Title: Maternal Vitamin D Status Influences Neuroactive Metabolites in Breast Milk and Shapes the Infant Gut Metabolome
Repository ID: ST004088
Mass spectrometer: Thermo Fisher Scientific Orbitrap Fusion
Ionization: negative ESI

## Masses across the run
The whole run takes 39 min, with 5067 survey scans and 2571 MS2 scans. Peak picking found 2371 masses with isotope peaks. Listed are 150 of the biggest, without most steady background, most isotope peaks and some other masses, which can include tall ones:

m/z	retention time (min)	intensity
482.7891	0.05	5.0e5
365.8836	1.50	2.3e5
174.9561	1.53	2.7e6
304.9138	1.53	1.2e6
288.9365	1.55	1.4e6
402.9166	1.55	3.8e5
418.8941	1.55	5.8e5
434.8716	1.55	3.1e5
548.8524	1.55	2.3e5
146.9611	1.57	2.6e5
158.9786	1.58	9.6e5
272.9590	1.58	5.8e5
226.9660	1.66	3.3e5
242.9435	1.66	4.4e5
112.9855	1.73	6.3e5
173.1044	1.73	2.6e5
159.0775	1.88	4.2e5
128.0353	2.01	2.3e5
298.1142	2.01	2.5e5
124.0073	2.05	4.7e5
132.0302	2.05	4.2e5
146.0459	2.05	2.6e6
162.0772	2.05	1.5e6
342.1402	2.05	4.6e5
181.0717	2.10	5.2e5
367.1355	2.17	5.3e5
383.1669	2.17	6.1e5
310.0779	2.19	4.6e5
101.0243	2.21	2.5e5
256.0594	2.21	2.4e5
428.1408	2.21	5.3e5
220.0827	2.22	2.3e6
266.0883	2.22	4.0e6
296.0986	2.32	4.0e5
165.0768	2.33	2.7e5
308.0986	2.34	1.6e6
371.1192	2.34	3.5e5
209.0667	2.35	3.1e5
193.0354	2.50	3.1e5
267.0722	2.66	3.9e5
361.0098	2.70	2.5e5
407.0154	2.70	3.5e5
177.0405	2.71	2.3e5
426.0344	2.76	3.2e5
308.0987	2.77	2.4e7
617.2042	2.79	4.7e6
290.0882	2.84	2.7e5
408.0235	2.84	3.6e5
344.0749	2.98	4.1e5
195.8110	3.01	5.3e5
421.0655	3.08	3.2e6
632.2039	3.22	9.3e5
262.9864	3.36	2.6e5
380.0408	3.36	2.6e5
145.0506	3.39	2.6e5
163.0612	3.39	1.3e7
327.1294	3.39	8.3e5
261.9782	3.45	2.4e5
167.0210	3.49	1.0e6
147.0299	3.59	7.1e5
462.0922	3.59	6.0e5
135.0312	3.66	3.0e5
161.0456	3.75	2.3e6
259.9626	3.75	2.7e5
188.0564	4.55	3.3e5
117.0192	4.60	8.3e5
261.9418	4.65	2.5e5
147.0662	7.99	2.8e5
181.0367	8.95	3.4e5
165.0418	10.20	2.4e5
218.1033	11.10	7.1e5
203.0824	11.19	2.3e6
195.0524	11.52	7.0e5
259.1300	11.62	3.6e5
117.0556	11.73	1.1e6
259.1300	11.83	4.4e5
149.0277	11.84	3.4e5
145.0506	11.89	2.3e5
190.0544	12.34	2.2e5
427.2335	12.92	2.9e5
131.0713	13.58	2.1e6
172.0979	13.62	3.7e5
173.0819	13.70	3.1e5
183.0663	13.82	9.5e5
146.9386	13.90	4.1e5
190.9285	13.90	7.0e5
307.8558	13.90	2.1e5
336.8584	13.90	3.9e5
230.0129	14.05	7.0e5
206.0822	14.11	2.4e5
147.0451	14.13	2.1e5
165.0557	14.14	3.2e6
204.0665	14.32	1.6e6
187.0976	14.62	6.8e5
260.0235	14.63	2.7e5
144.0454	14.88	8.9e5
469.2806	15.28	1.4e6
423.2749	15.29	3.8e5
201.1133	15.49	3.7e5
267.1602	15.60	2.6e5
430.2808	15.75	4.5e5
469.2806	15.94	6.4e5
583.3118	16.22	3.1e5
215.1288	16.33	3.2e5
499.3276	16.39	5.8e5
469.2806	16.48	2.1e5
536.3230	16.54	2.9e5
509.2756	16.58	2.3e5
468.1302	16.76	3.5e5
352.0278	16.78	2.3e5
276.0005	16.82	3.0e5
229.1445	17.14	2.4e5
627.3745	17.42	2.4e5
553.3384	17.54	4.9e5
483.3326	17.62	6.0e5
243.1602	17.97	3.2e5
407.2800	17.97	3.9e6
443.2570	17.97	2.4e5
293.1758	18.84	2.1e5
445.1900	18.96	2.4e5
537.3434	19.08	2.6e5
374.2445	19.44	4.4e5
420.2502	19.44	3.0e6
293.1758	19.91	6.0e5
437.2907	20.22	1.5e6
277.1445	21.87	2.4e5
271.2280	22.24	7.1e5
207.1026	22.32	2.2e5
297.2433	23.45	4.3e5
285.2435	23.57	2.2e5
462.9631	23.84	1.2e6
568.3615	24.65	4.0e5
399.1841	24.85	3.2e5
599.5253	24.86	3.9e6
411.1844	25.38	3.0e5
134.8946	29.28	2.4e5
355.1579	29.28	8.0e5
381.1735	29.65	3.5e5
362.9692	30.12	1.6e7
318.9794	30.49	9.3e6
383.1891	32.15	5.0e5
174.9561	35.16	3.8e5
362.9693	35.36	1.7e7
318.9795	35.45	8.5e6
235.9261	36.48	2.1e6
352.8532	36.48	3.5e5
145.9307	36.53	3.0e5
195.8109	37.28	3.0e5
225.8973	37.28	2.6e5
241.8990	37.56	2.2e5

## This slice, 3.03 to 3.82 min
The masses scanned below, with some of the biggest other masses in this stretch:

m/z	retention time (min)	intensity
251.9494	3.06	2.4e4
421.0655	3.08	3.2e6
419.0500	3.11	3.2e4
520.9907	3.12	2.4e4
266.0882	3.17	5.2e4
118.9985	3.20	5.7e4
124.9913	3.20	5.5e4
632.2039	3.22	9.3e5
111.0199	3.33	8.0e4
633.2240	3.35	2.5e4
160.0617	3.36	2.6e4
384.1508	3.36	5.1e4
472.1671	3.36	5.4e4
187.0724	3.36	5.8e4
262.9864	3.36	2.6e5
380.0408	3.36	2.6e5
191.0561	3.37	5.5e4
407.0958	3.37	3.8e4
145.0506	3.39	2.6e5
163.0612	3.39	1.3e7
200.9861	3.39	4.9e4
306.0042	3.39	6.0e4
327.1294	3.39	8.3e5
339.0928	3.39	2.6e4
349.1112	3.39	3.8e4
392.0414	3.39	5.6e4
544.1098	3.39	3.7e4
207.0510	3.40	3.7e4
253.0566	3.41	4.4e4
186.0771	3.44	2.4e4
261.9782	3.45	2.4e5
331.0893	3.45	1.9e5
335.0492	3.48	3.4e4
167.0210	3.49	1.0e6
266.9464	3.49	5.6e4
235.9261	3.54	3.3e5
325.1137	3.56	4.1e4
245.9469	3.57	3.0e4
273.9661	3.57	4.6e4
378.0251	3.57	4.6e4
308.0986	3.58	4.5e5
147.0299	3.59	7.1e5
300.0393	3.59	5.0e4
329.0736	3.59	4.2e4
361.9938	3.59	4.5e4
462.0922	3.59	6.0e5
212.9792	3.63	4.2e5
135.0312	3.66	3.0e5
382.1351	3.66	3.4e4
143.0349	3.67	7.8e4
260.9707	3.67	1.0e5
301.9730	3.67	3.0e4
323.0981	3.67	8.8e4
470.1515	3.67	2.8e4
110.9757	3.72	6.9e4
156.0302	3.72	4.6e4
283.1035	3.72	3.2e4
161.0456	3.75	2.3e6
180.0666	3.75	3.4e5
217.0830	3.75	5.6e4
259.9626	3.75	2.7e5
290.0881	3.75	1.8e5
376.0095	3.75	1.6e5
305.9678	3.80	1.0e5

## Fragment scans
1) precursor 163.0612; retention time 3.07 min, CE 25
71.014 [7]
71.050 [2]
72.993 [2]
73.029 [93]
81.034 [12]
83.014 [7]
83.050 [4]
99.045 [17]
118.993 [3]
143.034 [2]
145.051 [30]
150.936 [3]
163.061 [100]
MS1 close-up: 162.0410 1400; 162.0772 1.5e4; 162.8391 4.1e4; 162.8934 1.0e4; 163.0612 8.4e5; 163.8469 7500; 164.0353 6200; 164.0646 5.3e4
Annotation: The ion is C6H11O5-.
Peaks:
- m/z 71.014 C3H3O2- (C3H8O3 lost)
- m/z 73.029 C3H5O2- (C3H6O3 lost)
- m/z 81.034 C5H5O-
- m/z 83.014 C4H3O2-
- m/z 83.050 C5H7O- (CH4O4 lost)
- m/z 99.045 C5H7O2- (CH2O2 + H2O lost)
- m/z 145.051 C6H9O4- (H2O lost)
- m/z 163.061 precursor

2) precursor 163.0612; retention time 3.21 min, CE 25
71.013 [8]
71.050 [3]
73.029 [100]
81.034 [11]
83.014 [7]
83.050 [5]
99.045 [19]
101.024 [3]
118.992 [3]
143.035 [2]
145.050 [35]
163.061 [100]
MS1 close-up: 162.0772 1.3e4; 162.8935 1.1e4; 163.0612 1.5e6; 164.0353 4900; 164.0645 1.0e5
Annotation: The ion is C6H11O5-.
Peaks:
- m/z 71.013 C3H3O2- (C3H8O3 lost)
- m/z 73.029 C3H5O2- (C3H6O3 lost)
- m/z 81.034 C5H5O-
- m/z 83.014 C4H3O2-
- m/z 83.050 C5H7O- (CH4O4 lost)
- m/z 99.045 C5H7O2- (CH2O2 + H2O lost)
- m/z 145.050 C6H9O4- (H2O lost)
- m/z 163.061 precursor

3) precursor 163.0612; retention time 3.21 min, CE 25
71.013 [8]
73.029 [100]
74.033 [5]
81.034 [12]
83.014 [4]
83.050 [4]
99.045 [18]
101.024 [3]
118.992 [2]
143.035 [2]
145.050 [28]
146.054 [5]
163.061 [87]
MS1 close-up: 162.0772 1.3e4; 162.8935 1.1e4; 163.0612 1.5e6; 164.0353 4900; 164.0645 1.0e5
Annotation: The ion is C6H11O5-.
Peaks:
- m/z 71.013 C3H3O2- (C3H8O3 lost)
- m/z 73.029 C3H5O2- (C3H6O3 lost)
- m/z 81.034 C5H5O-
- m/z 83.014 C4H3O2-
- m/z 99.045 C5H7O2- (CH2O2 + H2O lost)
- m/z 145.050 C6H9O4- (H2O lost)
- m/z 163.061 precursor

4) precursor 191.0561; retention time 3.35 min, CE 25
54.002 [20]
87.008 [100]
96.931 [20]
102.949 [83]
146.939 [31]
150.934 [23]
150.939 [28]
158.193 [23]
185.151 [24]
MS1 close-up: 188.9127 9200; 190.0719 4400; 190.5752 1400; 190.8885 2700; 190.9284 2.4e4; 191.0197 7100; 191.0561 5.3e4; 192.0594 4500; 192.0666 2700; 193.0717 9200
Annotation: Ion formula probably C7H11O6-. Some main peaks are unassigned, so the spectrum may be mixed.

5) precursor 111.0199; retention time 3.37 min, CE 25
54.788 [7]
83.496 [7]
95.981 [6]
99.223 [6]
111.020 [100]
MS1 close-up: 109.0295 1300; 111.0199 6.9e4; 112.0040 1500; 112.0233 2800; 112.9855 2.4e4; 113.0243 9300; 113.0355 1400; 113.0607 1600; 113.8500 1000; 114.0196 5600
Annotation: Ion formula probably C4H3N2O2-. This ion alone may not settle the call.

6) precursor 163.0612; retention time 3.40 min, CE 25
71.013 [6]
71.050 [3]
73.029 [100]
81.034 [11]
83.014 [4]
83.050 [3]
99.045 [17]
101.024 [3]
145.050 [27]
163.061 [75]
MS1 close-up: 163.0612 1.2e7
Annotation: The ion is C6H11O5-.
Peaks:
- m/z 71.013 C3H3O2- (C3H8O3 lost)
- m/z 73.029 C3H5O2- (C3H6O3 lost)
- m/z 81.034 C5H5O-
- m/z 83.014 C4H3O2-
- m/z 99.045 C5H7O2- (CH2O2 + H2O lost)
- m/z 145.050 C6H9O4- (H2O lost)
- m/z 163.061 precursor

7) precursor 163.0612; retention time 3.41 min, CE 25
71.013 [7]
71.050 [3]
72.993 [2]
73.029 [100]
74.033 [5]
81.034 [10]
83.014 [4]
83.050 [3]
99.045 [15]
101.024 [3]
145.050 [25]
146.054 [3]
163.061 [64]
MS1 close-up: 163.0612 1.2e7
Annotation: The ion is C6H11O5-.
Peaks:
- m/z 71.013 C3H3O2- (C3H8O3 lost)
- m/z 73.029 C3H5O2- (C3H6O3 lost)
- m/z 81.034 C5H5O-
- m/z 83.014 C4H3O2-
- m/z 99.045 C5H7O2- (CH2O2 + H2O lost)
- m/z 145.050 C6H9O4- (H2O lost)
- m/z 163.061 precursor

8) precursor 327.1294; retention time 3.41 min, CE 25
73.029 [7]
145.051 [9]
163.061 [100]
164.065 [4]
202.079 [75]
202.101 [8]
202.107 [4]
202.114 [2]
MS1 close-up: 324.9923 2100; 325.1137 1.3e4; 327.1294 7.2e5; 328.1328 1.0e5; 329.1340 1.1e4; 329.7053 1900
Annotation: This mass peaks at the same time as that of scan 1, and the two masses fit one molecule, C6H12O5, as [M-H]- there and [2M-H]- here. So this ion is probably C12H23O10-.
Peaks:
- m/z 73.029 C3H5O2-
- m/z 145.051 C6H9O4- (C6H14O6 lost)
- m/z 163.061 C6H11O5- (C6H12O5 lost)

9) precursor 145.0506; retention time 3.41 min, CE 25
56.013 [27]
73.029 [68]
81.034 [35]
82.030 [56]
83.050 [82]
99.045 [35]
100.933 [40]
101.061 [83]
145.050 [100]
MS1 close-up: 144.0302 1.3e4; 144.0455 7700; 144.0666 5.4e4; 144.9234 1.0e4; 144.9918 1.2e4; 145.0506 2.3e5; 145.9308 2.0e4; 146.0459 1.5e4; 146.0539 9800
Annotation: This mass peaks at the same time as that of scan 1, and the two masses fit one molecule, C6H12O5, as [M-H]- there and [M-H-H2O]- here. So this ion is probably C6H9O4-.
Peaks:
- m/z 73.029 C3H5O2- (C3H4O2 lost)
- m/z 81.034 C5H5O- (CH2O2 + H2O lost)
- m/z 83.050 C5H7O- (CH2O3 lost)
- m/z 99.045 C5H7O2- (CH2O2 lost)
- m/z 101.061 C5H9O2- (CO2 lost)
- m/z 145.050 precursor

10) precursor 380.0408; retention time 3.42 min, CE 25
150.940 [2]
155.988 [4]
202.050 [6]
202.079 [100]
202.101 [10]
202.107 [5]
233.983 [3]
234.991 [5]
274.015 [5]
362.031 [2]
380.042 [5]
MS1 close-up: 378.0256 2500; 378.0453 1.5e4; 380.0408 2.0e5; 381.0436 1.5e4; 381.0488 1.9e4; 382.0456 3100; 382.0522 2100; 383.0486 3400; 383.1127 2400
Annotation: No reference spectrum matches. Tentative formulas, best first: C11H16N3O8P2-, score 0.22.

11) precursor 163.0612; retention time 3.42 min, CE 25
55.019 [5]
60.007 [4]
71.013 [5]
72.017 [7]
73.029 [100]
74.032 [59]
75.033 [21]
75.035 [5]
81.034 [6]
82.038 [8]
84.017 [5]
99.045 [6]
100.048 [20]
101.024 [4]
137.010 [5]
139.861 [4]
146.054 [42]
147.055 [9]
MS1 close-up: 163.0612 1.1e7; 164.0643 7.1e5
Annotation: The ion is C6H11O5-. Some main peaks are unassigned, so the spectrum may be mixed.

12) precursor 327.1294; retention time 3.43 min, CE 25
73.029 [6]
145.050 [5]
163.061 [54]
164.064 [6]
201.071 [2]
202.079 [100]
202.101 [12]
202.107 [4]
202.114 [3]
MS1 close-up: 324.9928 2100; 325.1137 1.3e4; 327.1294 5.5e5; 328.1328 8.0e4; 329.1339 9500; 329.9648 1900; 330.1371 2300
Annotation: This mass peaks at the same time as that of scan 1, and the two masses fit one molecule, C6H12O5, as [M-H]- there and [2M-H]- here. The ion is then C12H23O10-.

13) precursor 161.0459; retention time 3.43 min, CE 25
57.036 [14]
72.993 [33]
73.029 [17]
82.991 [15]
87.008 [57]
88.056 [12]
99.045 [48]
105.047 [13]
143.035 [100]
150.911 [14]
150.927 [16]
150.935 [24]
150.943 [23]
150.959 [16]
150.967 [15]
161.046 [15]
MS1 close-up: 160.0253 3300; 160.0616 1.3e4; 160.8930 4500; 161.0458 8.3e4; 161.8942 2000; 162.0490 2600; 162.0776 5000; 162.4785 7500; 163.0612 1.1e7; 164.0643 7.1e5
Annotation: The ion is C6H9O5-.
Peaks:
- m/z 72.993 C2HO3- (C4H8O2 lost)
- m/z 73.029 C3H5O2- (C3H4O3 lost)
- m/z 87.008 C3H3O3- (C3H6O2 lost)
- m/z 99.045 C5H7O2- (CH2O3 lost)
- m/z 143.035 C6H7O4- (H2O lost)
- m/z 161.046 precursor

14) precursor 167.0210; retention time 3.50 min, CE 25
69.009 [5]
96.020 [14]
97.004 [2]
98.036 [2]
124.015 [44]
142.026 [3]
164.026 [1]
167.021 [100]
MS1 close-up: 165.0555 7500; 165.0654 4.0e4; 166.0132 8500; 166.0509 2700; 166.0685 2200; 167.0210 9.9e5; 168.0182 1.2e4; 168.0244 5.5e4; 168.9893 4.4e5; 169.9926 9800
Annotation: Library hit: Uric acid; C5H4N4O3; [M-H]-; c1(=O)[nH]c(=O)[nH]c2[nH]c(=O)[nH]c12.
Peaks:
- m/z 69.009 C2HN2O- (C3H2N2O2 lost)
- m/z 96.020 C3H2N3O- (C2HNO2 lost)
- m/z 97.004 C3HN2O2- (C2H2N2O lost)
- m/z 124.015 C4H2N3O2- (HNCO lost)
- m/z 167.021 precursor

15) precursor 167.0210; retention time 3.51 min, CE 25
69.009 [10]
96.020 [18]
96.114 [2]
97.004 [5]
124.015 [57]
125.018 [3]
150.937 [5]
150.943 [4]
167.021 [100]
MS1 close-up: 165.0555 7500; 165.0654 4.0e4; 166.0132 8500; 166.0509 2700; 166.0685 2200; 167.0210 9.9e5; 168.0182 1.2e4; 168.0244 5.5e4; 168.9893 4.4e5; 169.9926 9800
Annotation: The ion is C5H3N4O3-.
Peaks:
- m/z 69.009 C2HN2O- (C3H2N2O2 lost)
- m/z 96.020 C3H2N3O- (C2HNO2 lost)
- m/z 97.004 C3HN2O2- (C2H2N2O lost)
- m/z 124.015 C4H2N3O2- (HNCO lost)
- m/z 167.021 precursor

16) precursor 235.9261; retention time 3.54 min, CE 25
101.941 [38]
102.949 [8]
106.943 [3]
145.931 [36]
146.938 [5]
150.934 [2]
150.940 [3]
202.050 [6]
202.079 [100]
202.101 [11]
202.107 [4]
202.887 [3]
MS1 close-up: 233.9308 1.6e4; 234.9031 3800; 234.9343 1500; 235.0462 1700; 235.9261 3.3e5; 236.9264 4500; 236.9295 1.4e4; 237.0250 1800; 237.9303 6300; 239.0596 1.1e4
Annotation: Likely inorganic or metal-containing ion.

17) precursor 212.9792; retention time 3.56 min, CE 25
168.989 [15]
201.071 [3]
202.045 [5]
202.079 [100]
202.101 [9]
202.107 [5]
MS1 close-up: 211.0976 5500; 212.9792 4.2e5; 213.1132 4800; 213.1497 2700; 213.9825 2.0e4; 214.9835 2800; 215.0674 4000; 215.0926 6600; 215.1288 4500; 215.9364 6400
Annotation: The ion is C4F7O2-. Some main peaks are unassigned, so the spectrum may be mixed.

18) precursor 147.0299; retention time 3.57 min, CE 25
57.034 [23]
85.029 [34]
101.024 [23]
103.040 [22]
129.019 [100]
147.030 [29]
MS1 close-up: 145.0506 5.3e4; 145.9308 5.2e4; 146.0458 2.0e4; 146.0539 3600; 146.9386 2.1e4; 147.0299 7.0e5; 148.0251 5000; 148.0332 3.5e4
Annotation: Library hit: 2-Hydroxyglutaric acid; C5H8O5; [M-H]-; O=C(O)CCC(O)C(=O)O. Ambiguous: 3-Hydroxyglutaric acid (O=C(O)CC(O)CC(=O)O) fits too.
Peaks:
- m/z 57.034 C3H5O- (C2H2O4 lost)
- m/z 85.029 C4H5O2- (CH2O3 lost)
- m/z 101.024 C4H5O3- (CH2O2 lost)
- m/z 103.040 C4H7O3- (CO2 lost)
- m/z 129.019 C5H5O4- (H2O lost)
- m/z 147.030 precursor

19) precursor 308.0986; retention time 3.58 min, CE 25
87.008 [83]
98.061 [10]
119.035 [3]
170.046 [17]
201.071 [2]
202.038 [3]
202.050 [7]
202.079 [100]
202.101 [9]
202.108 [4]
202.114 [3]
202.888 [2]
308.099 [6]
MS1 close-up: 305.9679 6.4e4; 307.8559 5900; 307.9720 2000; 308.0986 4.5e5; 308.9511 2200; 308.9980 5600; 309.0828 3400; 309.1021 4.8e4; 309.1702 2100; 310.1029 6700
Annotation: The ion is C11H18NO9-.
Peaks:
- m/z 87.008 C3H3O3-
- m/z 98.061 C5H8NO-
- m/z 170.046 C7H8NO4- (C4H10O5 lost)
- m/z 308.099 precursor

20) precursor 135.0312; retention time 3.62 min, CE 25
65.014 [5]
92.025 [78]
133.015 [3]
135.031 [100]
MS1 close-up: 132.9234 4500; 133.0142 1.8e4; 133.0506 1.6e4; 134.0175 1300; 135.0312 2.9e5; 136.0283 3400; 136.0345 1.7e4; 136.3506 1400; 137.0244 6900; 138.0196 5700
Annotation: Ion C5H3N4O-, likely [M-H]- of C5H4N4O; structure open.
Ranked candidates for C5H4N4O [M-H]-:
- Hypoxanthine, Oc1ncnc2nc[nH]c12, p=0.26
- Allopurinol, Oc1ncnc2n[nH]cc12, p=0.16
- 2-Hydroxypurine, O=c1ncc2[nH]cnc2[nH]1, p=0.05
- something else, p=0.53
Peaks:
- m/z 65.014 C3HN2- (C2H2N2O lost)
- m/z 92.025 C4H2N3- (HNCO lost)
- m/z 135.031 precursor

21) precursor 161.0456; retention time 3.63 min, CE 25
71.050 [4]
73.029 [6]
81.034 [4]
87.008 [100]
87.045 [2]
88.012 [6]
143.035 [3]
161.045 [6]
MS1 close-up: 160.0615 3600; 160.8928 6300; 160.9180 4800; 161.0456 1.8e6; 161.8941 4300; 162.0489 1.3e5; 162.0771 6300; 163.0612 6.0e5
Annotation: The ion is C6H9O5-.
Peaks:
- m/z 71.050 C4H7O- (C2H2O4 lost)
- m/z 73.029 C3H5O2- (C3H4O3 lost)
- m/z 87.008 C3H3O3- (C3H6O2 lost)
- m/z 161.045 precursor

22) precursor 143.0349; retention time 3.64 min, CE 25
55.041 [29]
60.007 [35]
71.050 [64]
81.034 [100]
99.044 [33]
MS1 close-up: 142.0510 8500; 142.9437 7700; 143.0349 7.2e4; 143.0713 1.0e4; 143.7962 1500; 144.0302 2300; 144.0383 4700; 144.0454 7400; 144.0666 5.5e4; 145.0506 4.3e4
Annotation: This mass peaks at the same time as that of scan 13, and together they fit one molecule, C6H10O5, as [M-H]- there and [M-H-H2O]- here. The ion is then C6H7O4-.
Ranked candidates for C6H8O4 [M-H]-:
- Allylmalonic acid, C=CCC(C(=O)O)C(=O)O, p=0.07
- 4,6-dioxohexanoic acid, O=CCC(=O)CCC(=O)O, p=0.06
- 2,5-dioxohexanoic acid, CC(=O)CCC(=O)C(=O)O (in silico), p=0.03
- something else, p=0.84
Peaks:
- m/z 71.050 C4H7O- (C2O3 lost)
- m/z 81.034 C5H5O- (CH2O3 lost)
- m/z 99.044 C5H7O2- (CO2 lost)

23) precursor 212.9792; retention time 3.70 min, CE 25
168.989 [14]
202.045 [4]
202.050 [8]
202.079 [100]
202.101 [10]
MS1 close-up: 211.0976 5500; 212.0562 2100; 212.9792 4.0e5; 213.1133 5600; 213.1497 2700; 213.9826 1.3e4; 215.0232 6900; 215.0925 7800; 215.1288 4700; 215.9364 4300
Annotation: The ion is C4F7O2-. Some main peaks are unassigned, so the spectrum may be mixed.

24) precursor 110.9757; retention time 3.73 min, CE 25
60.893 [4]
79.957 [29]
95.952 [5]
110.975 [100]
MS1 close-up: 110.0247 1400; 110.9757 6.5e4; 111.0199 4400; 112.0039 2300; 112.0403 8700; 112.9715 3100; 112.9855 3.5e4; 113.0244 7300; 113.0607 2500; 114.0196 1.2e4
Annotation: Tentatively Methyl bisulfate, COS(=O)(=O)O (CH4O4S, [M-H]-).
Ranked candidates for CH4O4S [M-H]-:
- Methyl bisulfate, COS(=O)(=O)O, p=0.65
- Hydroxymethanesulfonic acid, O=S(=O)(O)CO, p=0.07
- methanesulfonoperoxoic acid, CS(=O)(=O)OO, p=0.04
- something else, p=0.24

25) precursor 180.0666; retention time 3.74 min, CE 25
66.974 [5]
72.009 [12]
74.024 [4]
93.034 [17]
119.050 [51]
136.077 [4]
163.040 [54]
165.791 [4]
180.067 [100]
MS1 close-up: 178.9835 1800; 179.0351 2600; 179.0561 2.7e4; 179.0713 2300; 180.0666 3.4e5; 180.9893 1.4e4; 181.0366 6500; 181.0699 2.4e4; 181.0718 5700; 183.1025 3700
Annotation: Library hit: Tyrosine; C9H11NO3; [M-H]-; c1cc(O)ccc1CC(N)C(=O)O.
Peaks:
- m/z 72.009 C2H2NO2- (C7H8O lost)
- m/z 74.024 C2H4NO2- glycinate
- m/z 93.034 C6H5O- (C3H5NO2 lost)
- m/z 119.050 C8H7O- (CH3NO2 lost)
- m/z 136.077 C8H10NO- (CO2 lost)
- m/z 163.040 C9H7O3- (NH3 lost)
- m/z 180.067 precursor

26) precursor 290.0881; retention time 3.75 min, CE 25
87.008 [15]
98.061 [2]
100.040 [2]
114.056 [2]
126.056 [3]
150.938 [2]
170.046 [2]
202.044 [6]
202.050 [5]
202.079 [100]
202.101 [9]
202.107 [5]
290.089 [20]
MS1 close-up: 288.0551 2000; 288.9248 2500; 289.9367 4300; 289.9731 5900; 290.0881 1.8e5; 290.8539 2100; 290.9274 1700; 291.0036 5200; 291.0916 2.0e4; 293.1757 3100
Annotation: Ion formula probably C11H16NO8-. This ion alone may not settle the call. Some main peaks are unassigned, so the spectrum may be mixed.

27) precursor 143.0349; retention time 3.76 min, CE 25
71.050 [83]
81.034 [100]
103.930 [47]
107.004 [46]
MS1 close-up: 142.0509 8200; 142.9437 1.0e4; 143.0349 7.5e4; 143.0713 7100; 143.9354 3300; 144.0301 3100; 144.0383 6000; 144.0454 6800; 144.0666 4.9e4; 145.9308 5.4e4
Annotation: This mass peaks at the same time as that of scan 13, and the two masses fit one molecule, C6H10O5, as [M-H]- there and [M-H-H2O]- here. The ion is then C6H7O4-.
Ranked candidates for C6H8O4 [M-H]-:
- 2,6-dioxohexanoic acid, O=CCCCC(=O)C(=O)O, p=0.28
- Allylmalonic acid, C=CCC(C(=O)O)C(=O)O, p=0.10
- O=CC=CC(O)CC(=O)O (in silico), p=0.04
- something else, p=0.58
Peaks:
- m/z 71.050 C4H7O- (C2O3 lost)
- m/z 81.034 C5H5O- (CH2O3 lost)

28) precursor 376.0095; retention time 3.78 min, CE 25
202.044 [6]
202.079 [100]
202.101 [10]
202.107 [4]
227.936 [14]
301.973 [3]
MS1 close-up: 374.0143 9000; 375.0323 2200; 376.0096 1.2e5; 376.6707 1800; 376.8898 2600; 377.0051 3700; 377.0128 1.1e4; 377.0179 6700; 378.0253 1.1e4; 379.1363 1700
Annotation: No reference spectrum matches. Tentative formulas, best first: C16H12BrFN3O2-, score 0.16.

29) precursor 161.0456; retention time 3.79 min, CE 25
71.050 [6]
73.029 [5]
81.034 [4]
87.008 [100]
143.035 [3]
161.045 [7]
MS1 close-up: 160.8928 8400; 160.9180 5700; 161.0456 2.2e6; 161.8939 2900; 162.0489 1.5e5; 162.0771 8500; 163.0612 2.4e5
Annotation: The ion is C6H9O5-.
Peaks:
- m/z 71.050 C4H7O- (C2H2O4 lost)
- m/z 73.029 C3H5O2- (C3H4O3 lost)
- m/z 81.034 C5H5O- (CH4O4 lost)
- m/z 87.008 C3H3O3- (C3H6O2 lost)
- m/z 161.045 precursor

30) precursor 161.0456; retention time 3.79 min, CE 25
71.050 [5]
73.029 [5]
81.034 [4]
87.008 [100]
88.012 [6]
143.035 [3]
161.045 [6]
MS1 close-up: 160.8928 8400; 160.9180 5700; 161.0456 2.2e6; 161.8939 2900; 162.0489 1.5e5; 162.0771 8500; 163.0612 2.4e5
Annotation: The ion is C6H9O5-.
Peaks:
- m/z 71.050 C4H7O- (C2H2O4 lost)
- m/z 73.029 C3H5O2- (C3H4O3 lost)
- m/z 81.034 C5H5O- (CH4O4 lost)
- m/z 87.008 C3H3O3- (C3H6O2 lost)
- m/z 161.045 precursor

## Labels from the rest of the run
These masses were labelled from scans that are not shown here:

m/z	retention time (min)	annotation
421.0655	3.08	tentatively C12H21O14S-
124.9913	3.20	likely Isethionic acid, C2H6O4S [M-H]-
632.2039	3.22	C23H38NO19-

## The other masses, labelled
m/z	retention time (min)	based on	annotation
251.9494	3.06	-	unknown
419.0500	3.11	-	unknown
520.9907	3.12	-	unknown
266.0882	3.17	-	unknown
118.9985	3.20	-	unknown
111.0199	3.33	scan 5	tentatively C4H3N2O2-
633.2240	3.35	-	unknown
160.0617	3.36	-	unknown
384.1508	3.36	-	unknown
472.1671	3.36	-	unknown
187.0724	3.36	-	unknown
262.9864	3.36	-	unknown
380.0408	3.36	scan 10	unknown
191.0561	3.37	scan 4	tentatively C7H11O6- (the spectrum may be mixed)
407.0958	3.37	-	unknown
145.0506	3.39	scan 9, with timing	probably [M-H-H2O]- of the molecule that gives 163.0612 (C6H12O5)
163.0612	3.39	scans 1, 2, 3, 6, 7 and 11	C6H11O5-, which with 145.0506, 327.1294 and 349.1112 fits [M-H]- of C6H12O5
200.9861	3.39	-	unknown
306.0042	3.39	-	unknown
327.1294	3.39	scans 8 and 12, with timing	probably [2M-H]- of the molecule that gives 163.0612 (C6H12O5)
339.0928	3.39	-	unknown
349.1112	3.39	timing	probably [2M+Na-2H]- of the molecule that gives 163.0612 (C6H12O5)
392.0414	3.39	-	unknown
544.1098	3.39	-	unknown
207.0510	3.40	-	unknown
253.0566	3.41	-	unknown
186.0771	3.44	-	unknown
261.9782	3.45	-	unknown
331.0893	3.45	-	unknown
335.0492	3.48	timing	probably [2M-H]- of the molecule that gives 167.0210 (putatively Uric acid)
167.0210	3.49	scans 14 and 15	putatively Uric acid, C5H4N4O3 [M-H]-
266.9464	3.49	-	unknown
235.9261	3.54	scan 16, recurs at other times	probably an inorganic or metal-containing ion (perhaps background, or a peak's tail)
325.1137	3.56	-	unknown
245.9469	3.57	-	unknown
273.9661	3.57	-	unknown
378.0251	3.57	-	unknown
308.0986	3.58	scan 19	C11H18NO9-
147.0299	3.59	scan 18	putatively 2-Hydroxyglutaric acid or an isomer, C5H8O5 [M-H]-
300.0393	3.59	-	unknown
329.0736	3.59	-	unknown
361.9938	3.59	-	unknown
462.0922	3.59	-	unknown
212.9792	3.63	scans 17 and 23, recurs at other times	probably C4F7O2- (the spectrum may be mixed) (perhaps background, or a peak's tail)
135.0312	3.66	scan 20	probably C5H4N4O [M-H]-
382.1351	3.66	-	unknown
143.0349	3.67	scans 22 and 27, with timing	probably [M-H-H2O]- of the molecule that gives 161.0456 (C6H10O5)
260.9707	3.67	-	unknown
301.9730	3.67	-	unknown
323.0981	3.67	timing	probably [2M-H]- of the molecule that gives 161.0456 (C6H10O5)
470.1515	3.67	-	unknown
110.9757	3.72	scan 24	tentatively Methyl bisulfate, CH4O4S [M-H]-
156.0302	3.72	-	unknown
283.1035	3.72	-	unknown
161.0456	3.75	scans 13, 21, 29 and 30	C6H9O5-, which with 143.0349 and 323.0981 fits [M-H]- of C6H10O5
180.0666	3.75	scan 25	putatively Tyrosine, C9H11NO3 [M-H]-
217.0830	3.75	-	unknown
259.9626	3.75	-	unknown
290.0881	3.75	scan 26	tentatively C11H16NO8- (the spectrum may be mixed)
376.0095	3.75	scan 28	unknown
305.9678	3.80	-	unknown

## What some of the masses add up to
- At 3.39 min, 4 masses probably come from one molecule, C6H12O5: 163.0612 [M-H]-, 145.0506 [M-H-H2O]-, 327.1294 [2M-H]- and 349.1112 [2M+Na-2H]-.
- At 3.49 min, 2 masses probably come from one molecule, putatively Uric acid (C5H4N4O3): 167.0210 [M-H]- and 335.0492 [2M-H]-.
- At 3.75 min, 3 masses probably come from one molecule, C6H10O5: 161.0456 [M-H]-, 143.0349 [M-H-H2O]- and 323.0981 [2M-H]-.